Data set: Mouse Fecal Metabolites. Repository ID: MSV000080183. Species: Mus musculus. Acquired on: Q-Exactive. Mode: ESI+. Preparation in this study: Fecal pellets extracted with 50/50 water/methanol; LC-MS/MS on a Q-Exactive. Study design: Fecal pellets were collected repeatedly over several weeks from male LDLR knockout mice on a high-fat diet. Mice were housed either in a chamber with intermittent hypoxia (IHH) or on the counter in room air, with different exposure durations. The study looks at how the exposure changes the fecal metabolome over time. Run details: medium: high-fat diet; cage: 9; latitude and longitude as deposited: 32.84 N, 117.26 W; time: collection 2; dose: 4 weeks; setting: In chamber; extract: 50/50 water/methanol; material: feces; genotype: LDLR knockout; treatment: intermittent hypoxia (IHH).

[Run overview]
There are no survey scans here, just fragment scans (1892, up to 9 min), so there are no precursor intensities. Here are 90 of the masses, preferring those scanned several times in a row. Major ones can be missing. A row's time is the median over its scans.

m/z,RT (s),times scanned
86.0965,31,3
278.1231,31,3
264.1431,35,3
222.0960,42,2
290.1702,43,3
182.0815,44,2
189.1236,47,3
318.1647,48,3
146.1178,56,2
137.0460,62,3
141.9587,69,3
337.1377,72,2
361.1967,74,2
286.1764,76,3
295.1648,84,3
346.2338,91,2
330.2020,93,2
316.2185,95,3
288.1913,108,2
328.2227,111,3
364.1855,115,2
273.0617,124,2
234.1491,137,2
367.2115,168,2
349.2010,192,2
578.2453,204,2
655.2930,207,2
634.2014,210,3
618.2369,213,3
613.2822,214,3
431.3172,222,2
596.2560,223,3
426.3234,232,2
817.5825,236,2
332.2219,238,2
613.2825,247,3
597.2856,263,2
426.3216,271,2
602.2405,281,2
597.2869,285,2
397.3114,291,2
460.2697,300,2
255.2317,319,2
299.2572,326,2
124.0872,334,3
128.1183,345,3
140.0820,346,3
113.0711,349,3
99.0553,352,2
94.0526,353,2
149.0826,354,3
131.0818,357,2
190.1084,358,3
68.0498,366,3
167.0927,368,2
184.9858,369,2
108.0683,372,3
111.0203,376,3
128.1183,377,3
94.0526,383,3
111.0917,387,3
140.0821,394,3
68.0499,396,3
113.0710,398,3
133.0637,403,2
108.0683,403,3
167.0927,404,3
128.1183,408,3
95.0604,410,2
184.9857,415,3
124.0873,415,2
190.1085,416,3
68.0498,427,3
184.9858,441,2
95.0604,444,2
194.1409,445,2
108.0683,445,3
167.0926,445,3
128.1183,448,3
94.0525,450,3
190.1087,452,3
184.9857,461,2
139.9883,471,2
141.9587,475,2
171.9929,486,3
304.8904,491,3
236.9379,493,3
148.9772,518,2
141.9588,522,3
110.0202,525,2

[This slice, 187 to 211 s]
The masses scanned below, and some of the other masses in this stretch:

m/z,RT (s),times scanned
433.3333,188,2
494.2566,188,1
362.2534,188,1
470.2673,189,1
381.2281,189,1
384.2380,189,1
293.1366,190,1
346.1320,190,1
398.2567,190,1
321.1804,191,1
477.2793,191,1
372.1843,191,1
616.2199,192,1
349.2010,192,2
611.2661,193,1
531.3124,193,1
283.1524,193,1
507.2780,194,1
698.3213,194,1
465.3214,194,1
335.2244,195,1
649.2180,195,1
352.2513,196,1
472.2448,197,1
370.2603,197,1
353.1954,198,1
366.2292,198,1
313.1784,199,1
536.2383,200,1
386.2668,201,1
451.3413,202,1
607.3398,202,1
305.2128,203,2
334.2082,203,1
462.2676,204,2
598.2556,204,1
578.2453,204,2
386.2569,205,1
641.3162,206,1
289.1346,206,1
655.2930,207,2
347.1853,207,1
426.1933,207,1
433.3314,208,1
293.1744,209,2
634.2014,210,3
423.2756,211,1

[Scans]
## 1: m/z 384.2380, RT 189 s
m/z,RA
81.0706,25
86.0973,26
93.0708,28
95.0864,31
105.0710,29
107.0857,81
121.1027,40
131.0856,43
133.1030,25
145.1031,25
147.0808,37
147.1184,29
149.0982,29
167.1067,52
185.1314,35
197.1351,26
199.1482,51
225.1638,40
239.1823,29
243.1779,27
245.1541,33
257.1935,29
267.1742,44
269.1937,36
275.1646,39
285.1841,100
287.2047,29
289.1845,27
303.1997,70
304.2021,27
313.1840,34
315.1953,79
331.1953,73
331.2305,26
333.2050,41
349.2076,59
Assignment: Composition C20H34NO6+; not identified further.

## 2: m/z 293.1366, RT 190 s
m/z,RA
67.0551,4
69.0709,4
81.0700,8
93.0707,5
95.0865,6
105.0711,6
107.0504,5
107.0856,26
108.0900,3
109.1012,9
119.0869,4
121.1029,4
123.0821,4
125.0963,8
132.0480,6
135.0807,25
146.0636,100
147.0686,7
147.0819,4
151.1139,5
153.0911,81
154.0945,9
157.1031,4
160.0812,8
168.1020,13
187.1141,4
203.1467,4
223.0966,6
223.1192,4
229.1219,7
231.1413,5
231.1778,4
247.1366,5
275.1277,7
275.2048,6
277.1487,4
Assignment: Tentative composition C16H21O5+. This scan alone may not settle the call.
Fragment ions:
- 69.0709: C5H9+
- 81.0700: C6H9+
- 93.0707: C7H9+
- 95.0865: C7H11+
- 107.0856: C8H11+
- 109.1012: C8H13+
- 125.0963: C8H13O+
- 135.0807: C9H11O+
- 153.0911: C9H13O2+
- 223.0966: C12H15O4+ (C4H6O lost)
- 229.1219: C15H17O2+ (CH2O2 + H2O lost)
- 275.1277: C16H19O4+ (H2O lost)

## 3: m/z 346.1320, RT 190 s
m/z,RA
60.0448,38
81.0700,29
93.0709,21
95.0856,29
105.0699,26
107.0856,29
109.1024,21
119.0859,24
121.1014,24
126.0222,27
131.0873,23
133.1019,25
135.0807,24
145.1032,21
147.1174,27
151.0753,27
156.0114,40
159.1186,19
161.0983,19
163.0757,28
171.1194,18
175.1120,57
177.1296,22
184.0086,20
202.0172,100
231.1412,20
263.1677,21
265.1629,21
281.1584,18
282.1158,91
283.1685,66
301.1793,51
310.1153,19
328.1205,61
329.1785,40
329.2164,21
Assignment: Tentative composition C15H24NO6S+.
Fragment ions:
- 60.0448: C2H6NO+
- 81.0700: C6H9+
- 93.0709: C7H9+
- 95.0856: C7H11+
- 105.0699: C8H9+
- 107.0856: C8H11+
- 119.0859: C9H11+
- 121.1014: C9H13+
- 126.0222: C2H8NO3S+
- 133.1019: C10H13+
- 135.0807: C9H11O+
- 147.1174: C11H15+
- 151.0753: C9H11O2+
- 156.0114: C6H6NO2S+
- 163.0757: C10H11O2+
- 171.1194: C10H19S+
- 175.1120: C12H15O+
- 202.0172: C7H8NO4S+
- 231.1412: C12H23O2S+
- 282.1158: C14H20NO3S+ (CH2O2 + H2O lost)
- 328.1205: C15H22NO5S+ (H2O lost)

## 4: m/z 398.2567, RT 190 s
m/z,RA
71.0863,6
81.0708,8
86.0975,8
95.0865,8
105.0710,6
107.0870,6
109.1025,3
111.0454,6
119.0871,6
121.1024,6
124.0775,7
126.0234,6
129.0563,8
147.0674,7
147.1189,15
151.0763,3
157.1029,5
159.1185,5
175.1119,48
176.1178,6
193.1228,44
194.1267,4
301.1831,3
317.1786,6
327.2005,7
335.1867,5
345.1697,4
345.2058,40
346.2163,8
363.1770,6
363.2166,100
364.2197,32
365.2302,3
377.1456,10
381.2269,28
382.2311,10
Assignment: Tentative composition C21H36NO6+.
Chance of each structure for C21H32O6 [M+NH4]+:
- 1,11-bis(6-oxooxan-3-yl)undecane-4,8-dione, O=C(CCCC(=O)CCCC1CCC(=O)OC1)CCCC1CCC(=O)OC1, p=0.08
- 1,11-bis(2-oxooxan-3-yl)undecane-4,8-dione, O=C(CCCC(=O)CCCC1CCCOC1=O)CCCC1CCCOC1=O, p=0.06
- 1,11-bis(2-oxooxan-4-yl)undecane-4,8-dione, O=C(CCCC(=O)CCCC1CCOC(=O)C1)CCCC1CCOC(=O)C1, p=0.05
- 1,11-bis(6-oxooxan-2-yl)undecane-4,8-dione, O=C(CCCC(=O)CCCC1CCCC(=O)O1)CCCC1CCCC(=O)O1, p=0.05
- other, p=0.76
Fragment ions:
- 71.0863: C5H11+
- 81.0708: C6H9+
- 95.0865: C7H11+
- 175.1119: C12H15O+
- 193.1228: C12H17O2+
- 335.1867: C19H27O5+
- 345.2058: C21H29O4+ (2 H2O + NH3 lost)
- 363.2166: C21H31O5+ (H2O + NH3 lost)
- 381.2269: C21H33O6+ (NH3 lost)

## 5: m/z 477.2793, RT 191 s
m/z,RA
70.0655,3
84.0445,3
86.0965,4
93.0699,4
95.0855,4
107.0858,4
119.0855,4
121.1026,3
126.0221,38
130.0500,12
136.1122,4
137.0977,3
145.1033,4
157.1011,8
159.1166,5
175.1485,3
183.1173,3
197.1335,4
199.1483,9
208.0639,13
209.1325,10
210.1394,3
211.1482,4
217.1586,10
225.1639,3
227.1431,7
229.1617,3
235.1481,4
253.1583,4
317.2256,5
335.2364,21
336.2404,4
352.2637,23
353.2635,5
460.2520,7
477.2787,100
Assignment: Neutral losses: NH3 to 460.2520. Small ions: 159.1166 C12H15+, 157.1011 C12H13+, 136.1122 C9H14N+, 130.0500 C5H8NO3+, 119.0855 C9H11+, 107.0858 C8H11+, 95.0855 C7H11+, 93.0699 C7H9+, 86.0965 C5H12N+, 84.0445 C4H6NO+, 70.0655 C4H8N+. Tentative formulas, best first: C26H41N2O4S+ 0.43. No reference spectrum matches. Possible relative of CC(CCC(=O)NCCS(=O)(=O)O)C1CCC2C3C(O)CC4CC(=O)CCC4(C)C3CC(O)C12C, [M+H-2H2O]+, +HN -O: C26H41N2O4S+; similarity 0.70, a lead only.

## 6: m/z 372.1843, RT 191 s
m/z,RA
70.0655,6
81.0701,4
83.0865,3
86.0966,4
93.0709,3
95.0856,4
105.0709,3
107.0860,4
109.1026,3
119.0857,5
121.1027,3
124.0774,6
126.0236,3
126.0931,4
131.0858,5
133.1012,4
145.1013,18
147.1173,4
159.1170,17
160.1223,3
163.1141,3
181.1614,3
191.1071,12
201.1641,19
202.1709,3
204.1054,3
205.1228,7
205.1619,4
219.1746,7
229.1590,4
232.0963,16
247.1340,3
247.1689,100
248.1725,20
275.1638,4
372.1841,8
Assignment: Tentative composition C18H30NO5S+.
Fragment ions:
- 70.0655: C4H8N+
- 86.0966: C5H12N+
- 95.0856: C7H11+
- 107.0860: C8H11+
- 119.0857: C9H11+
- 131.0858: C10H11+
- 145.1013: C11H13+
- 147.1173: C11H15+
- 159.1170: C12H15+
- 191.1071: C12H15O2+
- 201.1641: C15H21+
- 205.1228: C13H17O2+
- 219.1746: C15H23O+
- 247.1689: C16H23O2+
- 275.1638: C17H23O3+
- 372.1841: C18H30NO5S+ (precursor)

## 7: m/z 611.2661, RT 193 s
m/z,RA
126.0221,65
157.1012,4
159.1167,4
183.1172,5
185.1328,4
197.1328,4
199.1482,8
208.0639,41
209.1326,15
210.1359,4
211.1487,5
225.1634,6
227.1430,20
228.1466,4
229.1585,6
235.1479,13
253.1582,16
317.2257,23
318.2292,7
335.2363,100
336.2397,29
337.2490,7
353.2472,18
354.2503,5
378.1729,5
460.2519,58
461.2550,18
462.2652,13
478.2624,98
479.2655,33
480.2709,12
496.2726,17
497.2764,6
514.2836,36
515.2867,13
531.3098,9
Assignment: Ion C26H47N2O10S2+, likely [M+NH4]+ of C26H43NO10S2; structure open.
Fragment ions:
- 126.0221: C2H8NO3S+
- 157.1012: C12H13+
- 159.1167: C12H15+
- 183.1172: C14H15+
- 197.1328: C15H17+
- 199.1482: C15H19+
- 208.0639: C7H14NO4S+
- 211.1487: C16H19+
- 225.1634: C17H21+
- 227.1430: C16H19O+
- 229.1585: C16H21O+
- 337.2490: C19H33N2O3+
- 460.2519: C22H38NO9+
- 478.2624: C22H40NO10+
- 514.2836: C26H44NO7S+ (H3NO3S lost)
- 531.3098: C26H47N2O7S+ (SO3 lost)

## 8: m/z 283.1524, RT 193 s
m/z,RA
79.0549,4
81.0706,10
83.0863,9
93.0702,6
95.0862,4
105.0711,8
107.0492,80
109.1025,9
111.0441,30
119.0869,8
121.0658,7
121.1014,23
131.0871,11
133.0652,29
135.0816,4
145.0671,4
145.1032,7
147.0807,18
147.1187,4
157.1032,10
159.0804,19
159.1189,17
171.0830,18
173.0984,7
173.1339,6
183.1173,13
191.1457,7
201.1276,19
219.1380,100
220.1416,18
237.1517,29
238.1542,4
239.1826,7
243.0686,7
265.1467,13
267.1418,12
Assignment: Ion C15H23O5+, likely [M+H]+ of C15H22O5; structure open.
Fragment ions:
- 81.0706: C6H9+
- 83.0863: C6H11+
- 93.0702: C7H9+
- 95.0862: C7H11+
- 107.0492: C7H7O+
- 111.0441: C6H7O2+
- 121.0658: C8H9O+
- 121.1014: C9H13+
- 133.0652: C9H9O+
- 147.0807: C10H11O+
- 183.1173: C14H15+
- 201.1276: C14H17O+
- 219.1380: C14H19O2+ (CH2O2 + H2O lost)

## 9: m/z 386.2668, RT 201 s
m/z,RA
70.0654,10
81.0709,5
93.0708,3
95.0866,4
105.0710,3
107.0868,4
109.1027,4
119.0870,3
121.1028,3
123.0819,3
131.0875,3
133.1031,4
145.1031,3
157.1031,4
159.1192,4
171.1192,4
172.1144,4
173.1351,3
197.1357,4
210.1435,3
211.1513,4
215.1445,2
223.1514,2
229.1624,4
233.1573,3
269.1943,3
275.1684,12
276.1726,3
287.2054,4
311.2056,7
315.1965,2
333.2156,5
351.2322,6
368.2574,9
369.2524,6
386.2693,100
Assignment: Tentative composition C24H36NO3+.

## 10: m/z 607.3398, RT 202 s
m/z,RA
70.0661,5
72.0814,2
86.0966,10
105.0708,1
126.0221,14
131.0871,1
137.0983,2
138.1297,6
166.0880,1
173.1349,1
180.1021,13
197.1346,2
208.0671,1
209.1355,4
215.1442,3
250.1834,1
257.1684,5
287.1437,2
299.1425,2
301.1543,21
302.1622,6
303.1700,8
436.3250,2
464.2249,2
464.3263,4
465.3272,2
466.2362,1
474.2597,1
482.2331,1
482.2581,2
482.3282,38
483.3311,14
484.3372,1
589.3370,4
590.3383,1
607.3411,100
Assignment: Small ions: 86.0966 C5H12N+, 70.0661 C4H8N+. No formula scored well. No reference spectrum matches.

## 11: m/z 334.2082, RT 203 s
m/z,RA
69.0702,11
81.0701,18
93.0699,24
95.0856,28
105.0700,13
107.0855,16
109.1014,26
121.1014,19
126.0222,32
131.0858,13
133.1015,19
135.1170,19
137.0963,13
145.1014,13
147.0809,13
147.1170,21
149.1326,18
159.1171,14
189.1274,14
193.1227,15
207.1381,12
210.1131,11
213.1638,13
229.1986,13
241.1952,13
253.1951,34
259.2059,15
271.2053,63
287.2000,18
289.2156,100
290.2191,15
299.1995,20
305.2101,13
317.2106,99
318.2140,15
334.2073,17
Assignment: Tentative composition C20H29O4+. What was isolated is the M+1 isotope of that ion.

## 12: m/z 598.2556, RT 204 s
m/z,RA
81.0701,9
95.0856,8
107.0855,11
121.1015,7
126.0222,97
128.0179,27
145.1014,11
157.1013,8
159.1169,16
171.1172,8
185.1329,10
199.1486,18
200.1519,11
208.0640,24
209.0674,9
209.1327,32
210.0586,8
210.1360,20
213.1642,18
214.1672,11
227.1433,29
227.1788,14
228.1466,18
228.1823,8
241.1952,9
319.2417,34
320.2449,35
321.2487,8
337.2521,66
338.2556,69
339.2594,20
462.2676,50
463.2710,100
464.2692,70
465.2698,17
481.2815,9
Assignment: Tentative composition C26H46NO10S2+. What was isolated is the M+2 isotope of that ion.

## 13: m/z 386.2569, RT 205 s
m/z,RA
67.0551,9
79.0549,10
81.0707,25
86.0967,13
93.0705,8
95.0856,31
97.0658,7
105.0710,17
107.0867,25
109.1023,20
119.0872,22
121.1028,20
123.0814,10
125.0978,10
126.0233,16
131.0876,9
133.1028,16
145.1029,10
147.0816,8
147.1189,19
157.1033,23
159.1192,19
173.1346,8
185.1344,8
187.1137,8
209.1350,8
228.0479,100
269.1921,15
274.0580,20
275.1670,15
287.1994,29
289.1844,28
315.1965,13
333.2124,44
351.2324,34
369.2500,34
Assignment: Small ions: 123.0814 C8H11O+, 97.0658 C6H9O+, 95.0856 C7H11+, 93.0705 C7H9+, 86.0967 C5H12N+, 81.0707 C6H9+, 79.0549 C6H7+, 67.0551 C5H7+. No formula scored well. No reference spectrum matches.

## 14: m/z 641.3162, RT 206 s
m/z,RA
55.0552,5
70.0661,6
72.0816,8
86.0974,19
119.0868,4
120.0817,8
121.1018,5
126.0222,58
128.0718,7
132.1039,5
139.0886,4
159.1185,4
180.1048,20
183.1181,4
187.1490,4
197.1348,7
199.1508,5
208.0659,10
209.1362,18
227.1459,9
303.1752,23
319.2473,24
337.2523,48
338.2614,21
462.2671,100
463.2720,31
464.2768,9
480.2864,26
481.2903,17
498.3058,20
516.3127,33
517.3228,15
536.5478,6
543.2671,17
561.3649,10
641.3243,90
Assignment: Small ions: 120.0817 C8H10N+, 86.0974 C5H12N+, 72.0816 C4H10N+, 70.0661 C4H8N+. No formula scored well. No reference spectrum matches.

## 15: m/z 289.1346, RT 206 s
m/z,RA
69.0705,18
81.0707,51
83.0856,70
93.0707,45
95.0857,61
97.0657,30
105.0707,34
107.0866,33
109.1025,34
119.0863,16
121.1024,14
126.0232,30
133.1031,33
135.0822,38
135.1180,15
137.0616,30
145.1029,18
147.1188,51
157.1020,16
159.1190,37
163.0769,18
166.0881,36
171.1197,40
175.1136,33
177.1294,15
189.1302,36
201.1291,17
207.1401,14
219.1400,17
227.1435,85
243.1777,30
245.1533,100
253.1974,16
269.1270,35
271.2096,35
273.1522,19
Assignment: Small ions: 157.1020 C12H13+, 119.0863 C9H11+, 105.0707 C8H9+, 97.0657 C6H9O+, 95.0857 C7H11+, 93.0707 C7H9+, 83.0856 C6H11+, 81.0707 C6H9+, 69.0705 C5H9+. No formula scored well. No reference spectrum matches.

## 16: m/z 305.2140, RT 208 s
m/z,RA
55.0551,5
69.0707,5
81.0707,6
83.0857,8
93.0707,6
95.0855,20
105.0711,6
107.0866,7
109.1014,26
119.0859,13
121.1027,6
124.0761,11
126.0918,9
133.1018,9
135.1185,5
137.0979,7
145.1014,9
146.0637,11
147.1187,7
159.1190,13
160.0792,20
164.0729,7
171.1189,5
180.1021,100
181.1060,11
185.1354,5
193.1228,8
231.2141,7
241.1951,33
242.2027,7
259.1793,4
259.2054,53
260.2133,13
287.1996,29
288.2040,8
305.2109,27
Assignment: Small ions: 95.0855 C7H11+, 93.0707 C7H9+, 83.0857 C6H11+, 81.0707 C6H9+, 69.0707 C5H9+. No formula scored well. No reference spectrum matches.

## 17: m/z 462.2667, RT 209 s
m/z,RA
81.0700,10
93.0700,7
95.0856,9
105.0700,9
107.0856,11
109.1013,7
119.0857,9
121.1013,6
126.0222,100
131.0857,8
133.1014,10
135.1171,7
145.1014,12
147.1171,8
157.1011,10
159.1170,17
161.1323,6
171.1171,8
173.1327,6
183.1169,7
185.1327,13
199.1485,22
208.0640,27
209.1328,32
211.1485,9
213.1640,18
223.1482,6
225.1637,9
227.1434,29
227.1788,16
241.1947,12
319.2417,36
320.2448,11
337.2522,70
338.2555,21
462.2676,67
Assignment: Tentative composition C26H40NO4S+.
Fragment ions:
- 81.0700: C6H9+
- 93.0700: C7H9+
- 95.0856: C7H11+
- 105.0700: C8H9+
- 107.0856: C8H11+
- 109.1013: C8H13+
- 119.0857: C9H11+
- 121.1013: C9H13+
- 126.0222: C2H8NO3S+
- 131.0857: C10H11+
- 133.1014: C10H13+
- 135.1171: C10H15+
- 145.1014: C11H13+
- 147.1171: C11H15+
- 157.1011: C12H13+
- 159.1170: C12H15+
- 161.1323: C12H17+
- 171.1171: C13H15+
- 173.1327: C13H17+
- 183.1169: C14H15+
- 185.1327: C14H17+
- 199.1485: C15H19+
- 208.0640: C7H14NO4S+
- 209.1328: C16H17+
- 211.1485: C16H19+
- 213.1640: C16H21+
- 223.1482: C17H19+
- 225.1637: C17H21+
- 227.1434: C16H19O+
- 227.1788: C17H23+
- 241.1947: C18H25+
- 319.2417: C24H31+
- 337.2522: C24H33O+
- 462.2676: C26H40NO4S+ (precursor)

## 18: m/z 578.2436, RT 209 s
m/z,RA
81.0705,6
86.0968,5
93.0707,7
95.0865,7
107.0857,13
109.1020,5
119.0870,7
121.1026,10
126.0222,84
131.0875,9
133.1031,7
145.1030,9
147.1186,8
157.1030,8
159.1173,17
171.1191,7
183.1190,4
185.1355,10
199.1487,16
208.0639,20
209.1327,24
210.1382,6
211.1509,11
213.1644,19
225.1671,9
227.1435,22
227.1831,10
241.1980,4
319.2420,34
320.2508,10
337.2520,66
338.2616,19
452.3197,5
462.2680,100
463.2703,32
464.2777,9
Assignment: [M+H-H2O]+ of C26H45NO10S2; a weak lead is 3-Sulfocholyltaurine, CC(CCC(=O)NCCS(=O)(=O)O)C1CCC2C3C(O)CC4CC(OS(=O)(=O)O)CCC4(C)C3CC(O)C12C or something close to it.
Chance of each structure:
- 3-Sulfocholyltaurine, CC(CCC(=O)NCCS(=O)(=O)O)C1CCC2C3C(O)CC4CC(OS(=O)(=O)O)CCC4(C)C3CC(O)C12C as [M+H-H2O]+, p=0.20
- CC(CCC(=O)NCCS(=O)(=O)O)C1CCC2C3C(OS(=O)(=O)O)CC4CC(O)CCC4(C)C3CC(O)C12C as [M+H-H2O]+, p=0.07
- CC(CCC(=O)NCCS(=O)(=O)O)C1CCC2C3C(O)C=C4CC(OS(=O)(=O)O)CCC4(C)C3CCC12C as [M+H]+, p=0.06
- other, p=0.67
Fragment ions:
- 81.0705: C6H9+
- 86.0968: C5H12N+
- 93.0707: C7H9+
- 95.0865: C7H11+
- 107.0857: C8H11+
- 109.1020: C8H13+
- 126.0222: C2H8NO3S+
- 159.1173: C12H15+
- 185.1355: C11H21S+
- 199.1487: C15H19+
- 208.0639: C7H14NO4S+
- 209.1327: C16H17+
- 211.1509: C13H23S+
- 213.1644: C16H21+
- 225.1671: C14H25S+
- 227.1435: C16H19O+
- 227.1831: C14H27S+
- 241.1980: C15H29S+
- 319.2420: C24H31+
- 320.2508: C24H32+•
- 337.2520: C24H33O+
- 338.2616: C24H34O+•
- 462.2680: C22H40NO9+

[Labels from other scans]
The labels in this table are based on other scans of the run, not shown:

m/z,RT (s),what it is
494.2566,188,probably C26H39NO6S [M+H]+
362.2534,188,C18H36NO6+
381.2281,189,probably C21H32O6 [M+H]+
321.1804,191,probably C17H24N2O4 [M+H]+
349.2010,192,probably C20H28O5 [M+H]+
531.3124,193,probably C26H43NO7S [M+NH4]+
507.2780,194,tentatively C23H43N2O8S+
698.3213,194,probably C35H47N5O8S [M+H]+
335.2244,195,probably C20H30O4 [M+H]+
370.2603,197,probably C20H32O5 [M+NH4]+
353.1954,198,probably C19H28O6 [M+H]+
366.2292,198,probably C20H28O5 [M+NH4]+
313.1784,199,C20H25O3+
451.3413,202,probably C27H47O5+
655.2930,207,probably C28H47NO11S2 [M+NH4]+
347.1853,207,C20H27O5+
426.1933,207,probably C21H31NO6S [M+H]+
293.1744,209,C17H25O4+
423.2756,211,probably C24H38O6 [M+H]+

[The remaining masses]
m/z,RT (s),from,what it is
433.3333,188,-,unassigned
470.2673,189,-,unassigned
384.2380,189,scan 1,probably C20H34NO6+
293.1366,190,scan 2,tentatively C16H21O5+
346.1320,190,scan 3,tentatively C15H24NO6S+
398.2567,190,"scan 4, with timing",probably [M+NH4]+ of the molecule that gives 381.2281 (C21H32O6)
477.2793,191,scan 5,unassigned
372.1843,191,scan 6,tentatively C18H30NO5S+
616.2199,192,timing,probably [M+Na]+ of the molecule that gives 611.2661 (C26H43NO10S2)
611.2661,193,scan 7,probably C26H43NO10S2 [M+NH4]+
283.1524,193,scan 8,probably C15H22O5 [M+H]+
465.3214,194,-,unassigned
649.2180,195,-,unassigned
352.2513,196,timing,probably [M+NH4]+ of the molecule that gives 335.2244 (C20H30O4)
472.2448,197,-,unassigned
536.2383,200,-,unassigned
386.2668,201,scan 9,tentatively C24H36NO3+
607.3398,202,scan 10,unassigned
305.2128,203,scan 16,unassigned
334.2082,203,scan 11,perhaps an isotope peak of C20H29O4+
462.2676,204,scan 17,tentatively C26H40NO4S+
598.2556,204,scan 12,perhaps an isotope peak of C26H46NO10S2+
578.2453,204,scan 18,"tentatively 3-Sulfocholyltaurine or an isomer, C26H45NO10S2 [M+H-H2O]+"
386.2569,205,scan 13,unassigned
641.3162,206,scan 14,unassigned
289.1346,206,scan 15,unassigned
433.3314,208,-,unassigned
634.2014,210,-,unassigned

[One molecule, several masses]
- At 189 s, 2 masses probably come from one molecule, C21H32O6: 381.2281 [M+H]+ and 398.2567 [M+NH4]+.
- At 193 s, 2 masses probably come from one molecule, C26H43NO10S2: 611.2661 [M+NH4]+ and 616.2199 [M+Na]+.
- At 195 s, 2 masses probably come from one molecule, C20H30O4: 335.2244 [M+H]+ and 352.2513 [M+NH4]+.